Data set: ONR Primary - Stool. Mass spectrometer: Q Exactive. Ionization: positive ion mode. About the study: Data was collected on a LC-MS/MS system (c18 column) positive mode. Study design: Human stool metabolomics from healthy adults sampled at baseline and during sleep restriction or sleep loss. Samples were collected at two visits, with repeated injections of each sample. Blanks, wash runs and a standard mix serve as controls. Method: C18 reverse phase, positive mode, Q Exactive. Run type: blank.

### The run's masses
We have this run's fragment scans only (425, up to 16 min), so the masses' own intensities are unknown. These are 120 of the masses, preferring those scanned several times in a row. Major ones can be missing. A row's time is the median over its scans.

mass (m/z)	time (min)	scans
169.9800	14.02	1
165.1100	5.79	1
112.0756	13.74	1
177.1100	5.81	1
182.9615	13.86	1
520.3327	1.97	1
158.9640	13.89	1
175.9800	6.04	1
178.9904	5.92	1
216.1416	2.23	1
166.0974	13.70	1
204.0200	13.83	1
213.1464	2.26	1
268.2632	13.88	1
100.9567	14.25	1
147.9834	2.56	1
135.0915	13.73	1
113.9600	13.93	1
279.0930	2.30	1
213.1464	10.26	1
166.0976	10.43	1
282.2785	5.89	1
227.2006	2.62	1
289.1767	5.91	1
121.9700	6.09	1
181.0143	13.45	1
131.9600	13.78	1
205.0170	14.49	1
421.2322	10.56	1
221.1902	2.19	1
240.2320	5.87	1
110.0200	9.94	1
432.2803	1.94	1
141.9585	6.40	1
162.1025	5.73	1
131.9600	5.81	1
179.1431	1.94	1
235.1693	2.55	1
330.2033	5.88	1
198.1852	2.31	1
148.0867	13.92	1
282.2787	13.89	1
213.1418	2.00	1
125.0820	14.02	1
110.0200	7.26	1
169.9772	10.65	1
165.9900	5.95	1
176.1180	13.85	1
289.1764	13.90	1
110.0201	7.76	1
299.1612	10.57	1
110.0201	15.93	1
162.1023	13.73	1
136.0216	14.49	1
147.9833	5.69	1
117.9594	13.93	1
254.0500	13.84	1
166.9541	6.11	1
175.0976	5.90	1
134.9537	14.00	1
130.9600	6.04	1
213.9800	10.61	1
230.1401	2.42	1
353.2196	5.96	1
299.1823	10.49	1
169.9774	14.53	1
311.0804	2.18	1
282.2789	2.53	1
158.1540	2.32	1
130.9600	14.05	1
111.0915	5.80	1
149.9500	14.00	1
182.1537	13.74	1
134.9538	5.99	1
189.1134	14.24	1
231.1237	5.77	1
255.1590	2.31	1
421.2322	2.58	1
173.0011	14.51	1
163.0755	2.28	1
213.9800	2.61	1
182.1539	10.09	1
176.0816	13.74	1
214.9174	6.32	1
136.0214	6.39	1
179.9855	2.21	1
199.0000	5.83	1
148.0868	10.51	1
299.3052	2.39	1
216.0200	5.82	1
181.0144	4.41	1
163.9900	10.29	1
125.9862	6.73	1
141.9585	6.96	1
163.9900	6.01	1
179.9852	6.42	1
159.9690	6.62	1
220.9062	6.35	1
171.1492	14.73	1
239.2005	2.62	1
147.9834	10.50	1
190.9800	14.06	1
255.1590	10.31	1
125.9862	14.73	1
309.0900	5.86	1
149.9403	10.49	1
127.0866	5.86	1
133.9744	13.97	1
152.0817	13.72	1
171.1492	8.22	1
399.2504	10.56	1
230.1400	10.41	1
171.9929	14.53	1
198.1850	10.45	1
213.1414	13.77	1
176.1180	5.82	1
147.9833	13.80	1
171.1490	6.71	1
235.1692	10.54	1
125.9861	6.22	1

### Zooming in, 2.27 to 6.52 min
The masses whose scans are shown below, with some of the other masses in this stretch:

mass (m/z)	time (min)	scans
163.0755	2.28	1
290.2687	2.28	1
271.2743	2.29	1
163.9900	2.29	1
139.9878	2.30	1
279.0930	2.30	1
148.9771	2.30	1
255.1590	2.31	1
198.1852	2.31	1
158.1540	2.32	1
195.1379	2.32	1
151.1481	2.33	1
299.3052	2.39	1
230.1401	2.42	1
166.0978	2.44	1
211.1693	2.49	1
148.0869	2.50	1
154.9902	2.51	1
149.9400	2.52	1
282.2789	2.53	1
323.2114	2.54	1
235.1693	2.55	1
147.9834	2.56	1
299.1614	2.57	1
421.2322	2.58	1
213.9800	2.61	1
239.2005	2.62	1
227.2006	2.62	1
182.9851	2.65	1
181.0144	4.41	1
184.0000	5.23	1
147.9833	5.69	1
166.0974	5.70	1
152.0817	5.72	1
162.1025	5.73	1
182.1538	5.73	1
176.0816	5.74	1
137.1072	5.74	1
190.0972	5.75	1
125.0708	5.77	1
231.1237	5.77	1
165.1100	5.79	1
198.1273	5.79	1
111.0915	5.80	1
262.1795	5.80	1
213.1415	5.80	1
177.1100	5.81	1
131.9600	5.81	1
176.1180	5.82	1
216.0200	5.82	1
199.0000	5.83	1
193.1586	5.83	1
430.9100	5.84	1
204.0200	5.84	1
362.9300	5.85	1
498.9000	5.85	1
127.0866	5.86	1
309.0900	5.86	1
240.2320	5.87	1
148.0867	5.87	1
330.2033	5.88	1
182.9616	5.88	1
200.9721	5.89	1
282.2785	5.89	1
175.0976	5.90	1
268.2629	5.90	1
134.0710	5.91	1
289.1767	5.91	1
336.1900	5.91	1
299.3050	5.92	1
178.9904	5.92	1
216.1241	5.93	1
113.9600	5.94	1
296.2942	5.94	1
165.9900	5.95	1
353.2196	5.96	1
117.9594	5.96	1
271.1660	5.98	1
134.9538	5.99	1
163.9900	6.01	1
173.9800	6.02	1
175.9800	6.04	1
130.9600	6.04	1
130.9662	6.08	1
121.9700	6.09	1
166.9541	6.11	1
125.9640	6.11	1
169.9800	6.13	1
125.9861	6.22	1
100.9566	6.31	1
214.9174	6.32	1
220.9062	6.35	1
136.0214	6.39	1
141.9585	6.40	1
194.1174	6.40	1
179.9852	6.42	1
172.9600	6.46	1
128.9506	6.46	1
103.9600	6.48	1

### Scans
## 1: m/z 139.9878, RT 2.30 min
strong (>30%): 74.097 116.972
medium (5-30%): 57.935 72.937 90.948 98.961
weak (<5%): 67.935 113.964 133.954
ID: Reads as inorganic or metal-containing ion. (p = 0.80)

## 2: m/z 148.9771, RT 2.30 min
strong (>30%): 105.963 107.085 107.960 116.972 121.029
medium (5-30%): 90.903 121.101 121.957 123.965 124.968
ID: Reads as inorganic or metal-containing ion. (p = 0.80)

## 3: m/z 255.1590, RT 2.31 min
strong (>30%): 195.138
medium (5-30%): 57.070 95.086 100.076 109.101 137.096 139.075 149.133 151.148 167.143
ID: Composition C14H23O4+; not identified further. (p = 0.99).
Peaks: 195.138 C12H19O2+ (C2H4O2 lost); 167.143 C11H19O+ (C3H4O3 lost); 151.148 C11H19+; 149.133 C11H17+; 139.075 C8H11O2+; 137.096 C9H13O+; 109.101 C8H13+; 95.086 C7H11+; 57.070 C4H9+

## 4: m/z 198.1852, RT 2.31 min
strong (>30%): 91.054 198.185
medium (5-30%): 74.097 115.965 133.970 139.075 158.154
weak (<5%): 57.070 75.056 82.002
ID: Best ion formula, uncertain: C12H24NO+. (p = 0.74).
Peaks: 198.185 C12H24NO+ (precursor); 158.154 C9H20NO+ (C3H4 lost); 91.054 C7H7+; 74.097 C4H12N+; 57.070 C4H9+

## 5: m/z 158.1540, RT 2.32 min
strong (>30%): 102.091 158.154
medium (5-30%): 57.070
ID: Ion C9H20NO+, likely [M+H]+ of C9H19NO; structure open. (p = 0.98).
Peaks: 158.154 C9H20NO+ (precursor); 102.091 C5H12NO+ (C4H8 lost); 57.070 C4H9+

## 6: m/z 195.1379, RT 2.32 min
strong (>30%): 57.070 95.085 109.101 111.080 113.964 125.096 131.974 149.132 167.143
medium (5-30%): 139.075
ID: Ion C12H19O2+, likely [M+H]+ of C12H18O2; structure open. (p = 0.73).
Peaks: 167.143 C11H19O+ (CO lost); 149.132 C11H17+ (CH2O2 lost); 139.075 C8H11O2+ (C4H8 lost); 125.096 C8H13O+ (C4H6O lost); 111.080 C7H11O+ (C5H8O lost); 109.101 C8H13+ (C4H6O2 lost); 95.085 C7H11+; 57.070 C4H9+

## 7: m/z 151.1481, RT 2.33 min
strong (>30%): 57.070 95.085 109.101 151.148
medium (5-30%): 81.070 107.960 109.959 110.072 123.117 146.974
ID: Composition C11H19+; not identified further. (p = 1.00).
Peaks: 151.148 C11H19+ (precursor); 123.117 C9H15+ (C2H4 lost); 109.101 C8H13+ (C3H6 lost); 95.085 C7H11+ (C4H8 lost); 81.070 C6H9+ (C5H10 lost); 57.070 C4H9+ (C7H10 lost)

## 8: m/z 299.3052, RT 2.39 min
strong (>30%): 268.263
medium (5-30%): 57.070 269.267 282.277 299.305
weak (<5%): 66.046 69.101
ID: [M+H]+ of C18H38N2O; a weak lead is N-[3-(methylamino)propyl]tetradecanamide, CCCCCCCCCCCCCC(=O)NCCCNC or something close to it. (p = 0.52).
Structure candidates for C18H38N2O [M+H]+, most likely first: 38% N-[3-(methylamino)propyl]tetradecanamide, CCCCCCCCCCCCCC(=O)NCCCNC; 62% none of these
Peaks: 299.305 C18H39N2O+ (precursor); 268.263 C17H34NO+ (CH5N lost); 57.070 C4H9+

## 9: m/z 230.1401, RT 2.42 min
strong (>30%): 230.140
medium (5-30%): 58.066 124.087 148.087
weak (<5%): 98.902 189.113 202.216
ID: Best ion formula, uncertain: C12H16N5+. (p = 0.56).
Structure candidates for C12H15N5 [M+H]+, most likely first: 35% Cc1cc(Nc2cc(C)nc(C)n2)nc(C)n1; 65% none of these
Peaks: 230.140 C12H16N5+ (precursor); 189.113 C10H13N4+ (C2H3N lost); 148.087 C8H10N3+ (C4H6N2 lost); 124.087 C6H10N3+; 58.066 C3H8N+

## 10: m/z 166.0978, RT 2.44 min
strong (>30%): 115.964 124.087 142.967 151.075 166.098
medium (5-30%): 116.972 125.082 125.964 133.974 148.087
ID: Best ion formula, uncertain: C8H12N3O+. A better scan would help confirm this. Some main peaks are unassigned, so the spectrum may be mixed.

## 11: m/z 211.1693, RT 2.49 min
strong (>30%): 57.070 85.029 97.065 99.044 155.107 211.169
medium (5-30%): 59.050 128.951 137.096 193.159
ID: Composition C13H23O2+; not identified further. (p = 1.00).
Peaks: 211.169 C13H23O2+ (precursor); 193.159 C13H21O+ (H2O lost); 155.107 C9H15O2+ (C4H8 lost); 137.096 C9H13O+ (C4H10O lost); 99.044 C5H7O2+; 97.065 C6H9O+; 85.029 C4H5O2+; 59.050 C3H7O+; 57.070 C4H9+

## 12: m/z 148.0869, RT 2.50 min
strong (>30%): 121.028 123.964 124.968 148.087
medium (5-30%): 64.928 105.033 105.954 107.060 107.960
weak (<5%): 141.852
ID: Best ion formula, uncertain: C8H10N3+. A better scan would help confirm this. Some main peaks are unassigned, so the spectrum may be mixed.

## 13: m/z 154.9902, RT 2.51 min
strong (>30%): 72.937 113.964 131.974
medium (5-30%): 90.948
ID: Reads as inorganic or metal-containing ion. (p = 0.80)

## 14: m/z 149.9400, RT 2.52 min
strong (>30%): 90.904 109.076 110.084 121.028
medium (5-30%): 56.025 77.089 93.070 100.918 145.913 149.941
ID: No formula scored well. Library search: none.

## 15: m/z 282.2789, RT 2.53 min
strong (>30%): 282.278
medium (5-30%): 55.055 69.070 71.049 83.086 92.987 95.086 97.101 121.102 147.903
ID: Composition C18H36NO+; not identified further. (p = 0.99).
Peaks: 282.278 C18H36NO+ (precursor); 121.102 C9H13+; 97.101 C7H13+; 95.086 C7H11+; 83.086 C6H11+; 71.049 C4H7O+; 69.070 C5H9+; 55.055 C4H7+

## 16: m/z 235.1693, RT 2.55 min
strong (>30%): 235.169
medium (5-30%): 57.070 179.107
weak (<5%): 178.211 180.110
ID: [M+H]+ of C15H22O2; best candidate, uncertain: 3,5-Ditert-butyl-4-hydroxybenzaldehyde, CC(C)(C)c1cc(C=O)cc(C(C)(C)C)c1O. (p = 0.69).
Structure candidates for C15H22O2 [M+H]+, most likely first: 69% 3,5-Ditert-butyl-4-hydroxybenzaldehyde, CC(C)(C)c1cc(C=O)cc(C(C)(C)C)c1O; 19% 3,5-Di-tert-butylsalicylaldehyde, CC(C)(C)c1cc(C=O)c(O)c(C(C)(C)C)c1; 3% 3,5-Di-tert-butylbenzoic acid, CC(C)(C)c1cc(C(=O)O)cc(C(C)(C)C)c1; 9% none of these
Peaks: 235.169 C15H23O2+ (precursor); 179.107 C11H15O2+ (C4H8 lost); 57.070 C4H9+

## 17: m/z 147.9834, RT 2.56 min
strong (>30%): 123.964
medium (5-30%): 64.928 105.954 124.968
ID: Reads as inorganic or metal-containing ion. (p = 0.80)

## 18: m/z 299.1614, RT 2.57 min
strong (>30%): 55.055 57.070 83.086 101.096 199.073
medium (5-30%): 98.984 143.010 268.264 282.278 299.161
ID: C12H27O6P, seen as [M+H]+. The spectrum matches Bis(2-butoxyethyl) hydrogen phosphate, CCCCOCCOP(=O)(O)OCCOCCCC (MSI level 2).
Peaks: 299.161 C12H28O6P+ (precursor); 199.073 C6H16O5P+ (*OP(=O)(O)OCCOCCCC); 143.010 C2H8O5P+; 101.096 C6H13O+ (*CCOCCCC); 98.984 H4O4P+; 83.086 C6H11+; 57.070 C4H9+ (*CCCC); 55.055 C4H7+

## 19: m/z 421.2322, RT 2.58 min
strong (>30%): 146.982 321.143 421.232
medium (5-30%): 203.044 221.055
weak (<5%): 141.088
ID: Ion C18H39NaO7P+, likely [M+Na]+ of C18H39O7P; structure open. (p = 1.00).
Peaks: 421.232 C18H39NaO7P+ (precursor); 321.143 C12H27NaO6P+; 221.055 C6H15NaO5P+; 203.044 C6H13NaO4P+; 146.982 C2H5NaO4P+; 141.088 C6H14NaO2+

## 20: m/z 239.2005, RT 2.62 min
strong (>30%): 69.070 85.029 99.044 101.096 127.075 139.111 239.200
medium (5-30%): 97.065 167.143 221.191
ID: Composition C15H27O2+; not identified further. (p = 1.00).
Peaks: 239.200 C15H27O2+ (precursor); 167.143 C11H19O+ (C4H8O lost); 139.111 C9H15O+; 127.075 C7H11O2+; 101.096 C6H13O+; 99.044 C5H7O2+; 97.065 C6H9O+; 85.029 C4H5O2+; 69.070 C5H9+

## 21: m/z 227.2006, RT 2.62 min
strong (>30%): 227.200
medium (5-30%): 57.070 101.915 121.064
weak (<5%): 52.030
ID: Best ion formula, uncertain: C14H27O2+.

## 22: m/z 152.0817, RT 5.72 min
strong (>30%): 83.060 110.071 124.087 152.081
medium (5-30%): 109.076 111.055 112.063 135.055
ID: Composition C7H10N3O+; not identified further. (p = 1.00).
Peaks: 152.081 C7H10N3O+ (precursor); 135.055 C7H7N2O+ (NH3 lost); 124.087 C6H10N3+ (CO lost); 111.055 C5H7N2O+ (C2H3N lost); 110.071 C5H8N3+ (C2H2O lost); 109.076 C6H9N2+ (HNCO lost); 83.060 C4H7N2+ (C3H3NO lost)

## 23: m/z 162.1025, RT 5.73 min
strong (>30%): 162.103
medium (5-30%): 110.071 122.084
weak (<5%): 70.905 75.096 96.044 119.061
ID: Ion C9H12N3+, likely [M+H]+ of C9H11N3; structure open. (p = 0.87).
Peaks: 162.103 C9H12N3+ (precursor); 122.084 C7H10N2+•; 119.061 C7H7N2+ (C2H5N lost); 110.071 C5H8N3+ (C4H4 lost)

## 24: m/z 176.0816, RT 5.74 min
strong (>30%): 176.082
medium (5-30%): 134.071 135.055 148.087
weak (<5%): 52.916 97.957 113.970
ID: Composition C9H10N3O+; not identified further. (p = 0.92).
Peaks: 176.082 C9H10N3O+ (precursor); 148.087 C8H10N3+ (CO lost); 135.055 C7H7N2O+ (C2H3N lost); 134.071 C7H8N3+ (C2H2O lost)

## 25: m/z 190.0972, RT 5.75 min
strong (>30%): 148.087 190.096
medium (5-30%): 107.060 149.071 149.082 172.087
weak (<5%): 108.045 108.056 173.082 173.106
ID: Composition C10H12N3O+; not identified further. (p = 1.00).
Peaks: 190.096 C10H12N3O+ (precursor); 172.087 C10H10N3+ (H2O lost); 149.082 C9H11NO+•; 149.071 C8H9N2O+ (C2H3N lost); 148.087 C8H10N3+ (C2H2O lost); 108.056 C5H6N3+ (C5H6O lost); 108.045 C6H6NO+ (C4H6N2 lost); 107.060 C6H7N2+ (C4H5NO lost)

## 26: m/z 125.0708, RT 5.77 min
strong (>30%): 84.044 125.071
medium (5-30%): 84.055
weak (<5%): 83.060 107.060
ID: Composition C6H9N2O+; not identified further. (p = 1.00). Likely class: Diazines.
Peaks: 125.071 C6H9N2O+ (precursor); 107.060 C6H7N2+ (H2O lost); 84.044 C4H6NO+ (C2H3N lost); 83.060 C4H7N2+ (C2H2O lost)

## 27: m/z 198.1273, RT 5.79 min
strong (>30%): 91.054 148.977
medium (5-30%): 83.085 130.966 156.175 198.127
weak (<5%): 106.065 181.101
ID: Composition C14H16N+; not identified further. (p = 1.00).
Peaks: 198.127 C14H16N+ (precursor); 181.101 C14H13+ (NH3 lost); 106.065 C7H8N+ (C7H8 lost); 91.054 C7H7+; 83.085 C6H11+

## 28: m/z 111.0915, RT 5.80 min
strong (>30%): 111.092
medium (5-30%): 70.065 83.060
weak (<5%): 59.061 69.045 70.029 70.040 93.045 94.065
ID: Composition C6H11N2+; not identified further. (p = 1.00).
Peaks: 111.092 C6H11N2+ (precursor); 94.065 C6H8N+ (NH3 lost); 83.060 C4H7N2+ (C2H4 lost); 70.065 C4H8N+ (C2H3N lost); 69.045 C3H5N2+ (C3H6 lost); 59.061 C2H7N2+ (C4H4 lost)

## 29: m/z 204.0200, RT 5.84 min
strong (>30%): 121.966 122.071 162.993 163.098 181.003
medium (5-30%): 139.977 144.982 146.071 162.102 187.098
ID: Reads as metal adduct ion. (p = 0.71)

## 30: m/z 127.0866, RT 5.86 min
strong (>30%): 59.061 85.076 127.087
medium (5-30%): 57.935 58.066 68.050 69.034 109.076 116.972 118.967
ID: Ion C6H11N2O+, likely [M+H]+ of C6H10N2O; structure open. (p = 0.90).
Structure candidates for C6H10N2O [M+H]+, most likely first: 26% 2,4-dimethyl-4,5-dihydro-1H-pyrimidin-6-one, CC1=NC(C)CC(=O)N1; 6% 2-methyl-1,4,5,6-tetrahydro-1,3-diazepin-7-one, CC1=NCCCC(=O)N1; 68% none of these
Peaks: 127.087 C6H11N2O+ (precursor); 109.076 C6H9N2+ (H2O lost); 85.076 C4H9N2+ (C2H2O lost); 69.034 C4H5O+ (C2H6N2 lost); 68.050 C4H6N+ (C2H5NO lost); 59.061 C2H7N2+ (C4H4O lost); 58.066 C3H8N+ (C3H3NO lost)

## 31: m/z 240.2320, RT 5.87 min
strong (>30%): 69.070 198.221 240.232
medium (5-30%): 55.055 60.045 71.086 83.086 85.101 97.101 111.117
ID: Composition C15H30NO+; not identified further. (p = 1.00).
Peaks: 240.232 C15H30NO+ (precursor); 198.221 C13H28N+ (C2H2O lost); 111.117 C8H15+; 97.101 C7H13+; 85.101 C6H13+; 83.086 C6H11+; 71.086 C5H11+; 69.070 C5H9+; 60.045 C2H6NO+; 55.055 C4H7+

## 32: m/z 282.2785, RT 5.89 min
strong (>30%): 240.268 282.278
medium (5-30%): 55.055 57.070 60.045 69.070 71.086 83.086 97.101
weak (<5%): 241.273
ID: Composition C18H36NO+; not identified further. (p = 1.00).
Peaks: 282.278 C18H36NO+ (precursor); 240.268 C16H34N+ (C2H2O lost); 97.101 C7H13+; 83.086 C6H11+; 71.086 C5H11+; 69.070 C5H9+; 60.045 C2H6NO+; 57.070 C4H9+; 55.055 C4H7+

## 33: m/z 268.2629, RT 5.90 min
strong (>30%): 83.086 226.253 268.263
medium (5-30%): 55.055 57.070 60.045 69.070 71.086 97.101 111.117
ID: Composition C17H34NO+; not identified further. May be an in-source fragment. (p = 1.00).
Peaks: 268.263 C17H34NO+ (precursor); 226.253 C15H32N+ (C2H2O lost); 111.117 C8H15+; 97.101 C7H13+; 83.086 C6H11+; 71.086 C5H11+; 69.070 C5H9+; 60.045 C2H6NO+; 57.070 C4H9+; 55.055 C4H7+

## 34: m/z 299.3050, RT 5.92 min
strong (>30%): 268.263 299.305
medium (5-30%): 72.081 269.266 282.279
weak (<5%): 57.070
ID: [M+H]+ of C18H38N2O; a weak lead is N-[3-(methylamino)propyl]tetradecanamide, CCCCCCCCCCCCCC(=O)NCCCNC or something close to it. (p = 0.52).
Structure candidates for C18H38N2O [M+H]+, most likely first: 38% N-[3-(methylamino)propyl]tetradecanamide, CCCCCCCCCCCCCC(=O)NCCCNC; 62% none of these
Peaks: 299.305 C18H39N2O+ (precursor); 282.279 C18H36NO+ (NH3 lost); 268.263 C17H34NO+ (CH5N lost); 72.081 C4H10N+; 57.070 C4H9+

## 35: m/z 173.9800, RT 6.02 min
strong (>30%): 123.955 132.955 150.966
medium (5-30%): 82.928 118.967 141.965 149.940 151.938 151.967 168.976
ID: Reads as inorganic or metal-containing ion. (p = 0.80)

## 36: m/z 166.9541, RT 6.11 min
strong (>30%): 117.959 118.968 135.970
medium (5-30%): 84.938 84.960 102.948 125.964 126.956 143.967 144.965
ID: Reads as inorganic or metal-containing ion. (p = 0.80)

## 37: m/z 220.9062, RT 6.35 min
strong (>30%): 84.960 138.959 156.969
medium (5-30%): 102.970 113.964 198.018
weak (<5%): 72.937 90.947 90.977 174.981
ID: Reads as inorganic or metal-containing ion. (p = 0.80)

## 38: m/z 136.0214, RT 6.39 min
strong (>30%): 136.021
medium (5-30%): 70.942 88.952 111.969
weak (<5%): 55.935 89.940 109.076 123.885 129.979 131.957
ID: Reads as inorganic or metal-containing ion. (p = 0.80)

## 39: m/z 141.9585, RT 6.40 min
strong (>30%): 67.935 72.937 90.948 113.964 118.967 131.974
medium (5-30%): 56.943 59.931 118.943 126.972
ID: Reads as inorganic or metal-containing ion. (p = 0.80)

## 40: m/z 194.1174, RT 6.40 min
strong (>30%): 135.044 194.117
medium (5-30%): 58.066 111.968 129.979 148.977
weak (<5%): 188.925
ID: Composition C11H16NO2+; not identified further. A better scan would help confirm this. (p = 0.97).
Structure candidates for C11H16NO2 [M]+, most likely first: 47% (4-carboxyphenyl)methyl-trimethylazanium, C[N+](C)(C)Cc1ccc(C(=O)O)cc1; 53% none of these
Peaks: 194.117 C11H16NO2+ (precursor); 135.044 C8H7O2+ (C3H9N lost); 58.066 C3H8N+

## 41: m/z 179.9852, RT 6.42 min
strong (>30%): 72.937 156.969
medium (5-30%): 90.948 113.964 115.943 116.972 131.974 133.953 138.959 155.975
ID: Likely iron adduct ion: FeC5H6N3O+. (p = 0.94)

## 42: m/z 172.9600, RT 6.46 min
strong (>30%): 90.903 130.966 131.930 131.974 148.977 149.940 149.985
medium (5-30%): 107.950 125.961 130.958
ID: Reads as inorganic or metal-containing ion. (p = 0.80)

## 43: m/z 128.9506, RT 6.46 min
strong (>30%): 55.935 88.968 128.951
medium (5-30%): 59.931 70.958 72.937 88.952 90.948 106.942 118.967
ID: Reads as inorganic or metal-containing ion. (p = 0.80)

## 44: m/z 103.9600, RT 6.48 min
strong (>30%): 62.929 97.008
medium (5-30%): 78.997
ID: Reads as inorganic or metal-containing ion. (p = 0.80)

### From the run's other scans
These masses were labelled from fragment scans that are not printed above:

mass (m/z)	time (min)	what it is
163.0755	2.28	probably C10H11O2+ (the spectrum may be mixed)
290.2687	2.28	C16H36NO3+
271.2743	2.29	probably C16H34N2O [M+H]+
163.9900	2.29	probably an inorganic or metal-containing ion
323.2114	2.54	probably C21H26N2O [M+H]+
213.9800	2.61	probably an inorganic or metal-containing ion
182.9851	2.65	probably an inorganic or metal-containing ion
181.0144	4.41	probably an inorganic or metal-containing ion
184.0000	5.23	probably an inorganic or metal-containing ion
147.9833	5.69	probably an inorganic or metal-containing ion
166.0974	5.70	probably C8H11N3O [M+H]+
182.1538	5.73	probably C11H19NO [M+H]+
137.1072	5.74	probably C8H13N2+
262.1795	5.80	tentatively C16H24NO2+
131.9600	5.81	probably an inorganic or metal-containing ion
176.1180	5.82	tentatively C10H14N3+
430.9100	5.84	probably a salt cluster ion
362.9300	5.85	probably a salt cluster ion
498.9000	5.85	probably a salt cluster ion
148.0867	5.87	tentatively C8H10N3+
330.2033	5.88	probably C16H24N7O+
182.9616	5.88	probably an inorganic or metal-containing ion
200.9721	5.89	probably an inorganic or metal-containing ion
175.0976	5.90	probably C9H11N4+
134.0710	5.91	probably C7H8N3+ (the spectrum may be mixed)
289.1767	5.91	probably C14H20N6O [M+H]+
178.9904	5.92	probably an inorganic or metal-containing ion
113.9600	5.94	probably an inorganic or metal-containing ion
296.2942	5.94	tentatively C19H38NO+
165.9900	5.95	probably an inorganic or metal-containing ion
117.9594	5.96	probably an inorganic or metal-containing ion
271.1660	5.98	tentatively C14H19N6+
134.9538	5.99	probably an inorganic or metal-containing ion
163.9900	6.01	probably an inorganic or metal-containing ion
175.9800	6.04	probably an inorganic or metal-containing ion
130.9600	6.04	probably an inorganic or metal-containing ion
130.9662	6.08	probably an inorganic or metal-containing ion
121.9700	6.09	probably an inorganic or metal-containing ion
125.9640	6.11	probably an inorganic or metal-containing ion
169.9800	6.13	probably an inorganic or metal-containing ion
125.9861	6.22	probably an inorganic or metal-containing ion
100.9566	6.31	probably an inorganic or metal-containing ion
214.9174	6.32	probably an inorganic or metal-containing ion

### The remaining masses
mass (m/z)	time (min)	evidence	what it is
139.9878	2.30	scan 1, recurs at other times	probably an inorganic or metal-containing ion (perhaps background, or a peak's tail)
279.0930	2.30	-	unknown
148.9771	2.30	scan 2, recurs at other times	probably an inorganic or metal-containing ion (perhaps background, or a peak's tail)
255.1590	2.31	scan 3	C14H23O4+
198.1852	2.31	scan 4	tentatively C12H24NO+
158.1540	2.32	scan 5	probably C9H19NO [M+H]+
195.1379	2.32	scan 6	probably C12H18O2 [M+H]+
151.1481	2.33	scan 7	C11H19+
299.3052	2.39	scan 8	tentatively N-[3-(methylamino)propyl]tetradecanamide or an isomer, C18H38N2O [M+H]+, usually a lab contaminant
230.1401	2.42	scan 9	tentatively C12H16N5+
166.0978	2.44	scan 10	tentatively C8H12N3O+ (the spectrum may be mixed)
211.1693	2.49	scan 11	C13H23O2+
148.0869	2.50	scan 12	tentatively C8H10N3+ (the spectrum may be mixed)
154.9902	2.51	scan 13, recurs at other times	probably an inorganic or metal-containing ion (perhaps background, or a peak's tail)
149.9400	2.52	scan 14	unknown
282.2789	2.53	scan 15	C18H36NO+
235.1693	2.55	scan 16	tentatively 3,5-Ditert-butyl-4-hydroxybenzaldehyde, C15H22O2 [M+H]+, usually a lab contaminant
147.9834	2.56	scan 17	probably an inorganic or metal-containing ion
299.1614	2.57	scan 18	putatively Bis(2-butoxyethyl) hydrogen phosphate, C12H27O6P [M+H]+, usually a lab contaminant
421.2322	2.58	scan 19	probably C18H39O7P [M+Na]+
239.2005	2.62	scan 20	C15H27O2+
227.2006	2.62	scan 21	tentatively C14H27O2+
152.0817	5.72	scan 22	C7H10N3O+
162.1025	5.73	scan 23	probably C9H11N3 [M+H]+
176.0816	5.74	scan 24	C9H10N3O+
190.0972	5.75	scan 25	C10H12N3O+
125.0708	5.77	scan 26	C6H9N2O+
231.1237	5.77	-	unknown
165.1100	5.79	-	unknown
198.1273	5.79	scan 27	C14H16N+
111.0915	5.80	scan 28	C6H11N2+
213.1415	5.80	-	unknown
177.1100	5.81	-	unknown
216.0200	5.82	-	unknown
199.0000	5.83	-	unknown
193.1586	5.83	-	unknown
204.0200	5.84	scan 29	probably a metal adduct ion
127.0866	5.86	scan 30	probably C6H10N2O [M+H]+
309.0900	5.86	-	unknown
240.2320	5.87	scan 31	C15H30NO+
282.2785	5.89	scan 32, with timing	probably [M+H-NH3]+ of the molecule that gives 299.3050 (tentatively N-[3-(methylamino)propyl]tetradecanamide or an isomer), usually a lab contaminant
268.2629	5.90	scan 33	C17H34NO+
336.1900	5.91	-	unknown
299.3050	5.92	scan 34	tentatively N-[3-(methylamino)propyl]tetradecanamide or an isomer, C18H38N2O [M+H]+, usually a lab contaminant
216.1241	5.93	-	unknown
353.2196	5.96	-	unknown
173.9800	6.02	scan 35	probably an inorganic or metal-containing ion
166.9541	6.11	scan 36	probably an inorganic or metal-containing ion
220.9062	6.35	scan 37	probably an inorganic or metal-containing ion
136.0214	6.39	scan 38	probably an inorganic or metal-containing ion
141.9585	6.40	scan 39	probably an inorganic or metal-containing ion
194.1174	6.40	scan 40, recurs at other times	probably C11H16NO2+ (perhaps background, or a peak's tail)
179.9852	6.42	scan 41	probably an iron adduct ion
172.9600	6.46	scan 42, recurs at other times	probably an inorganic or metal-containing ion (perhaps background, or a peak's tail)
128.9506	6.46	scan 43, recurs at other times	probably an inorganic or metal-containing ion (perhaps background, or a peak's tail)
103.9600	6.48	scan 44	probably an inorganic or metal-containing ion

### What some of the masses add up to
- At 5.92 min, 2 masses probably come from one molecule, tentatively N-[3-(methylamino)propyl]tetradecanamide or an isomer (C18H38N2O), usually a lab contaminant: 299.3050 [M+H]+ and 282.2785 [M+H-NH3]+.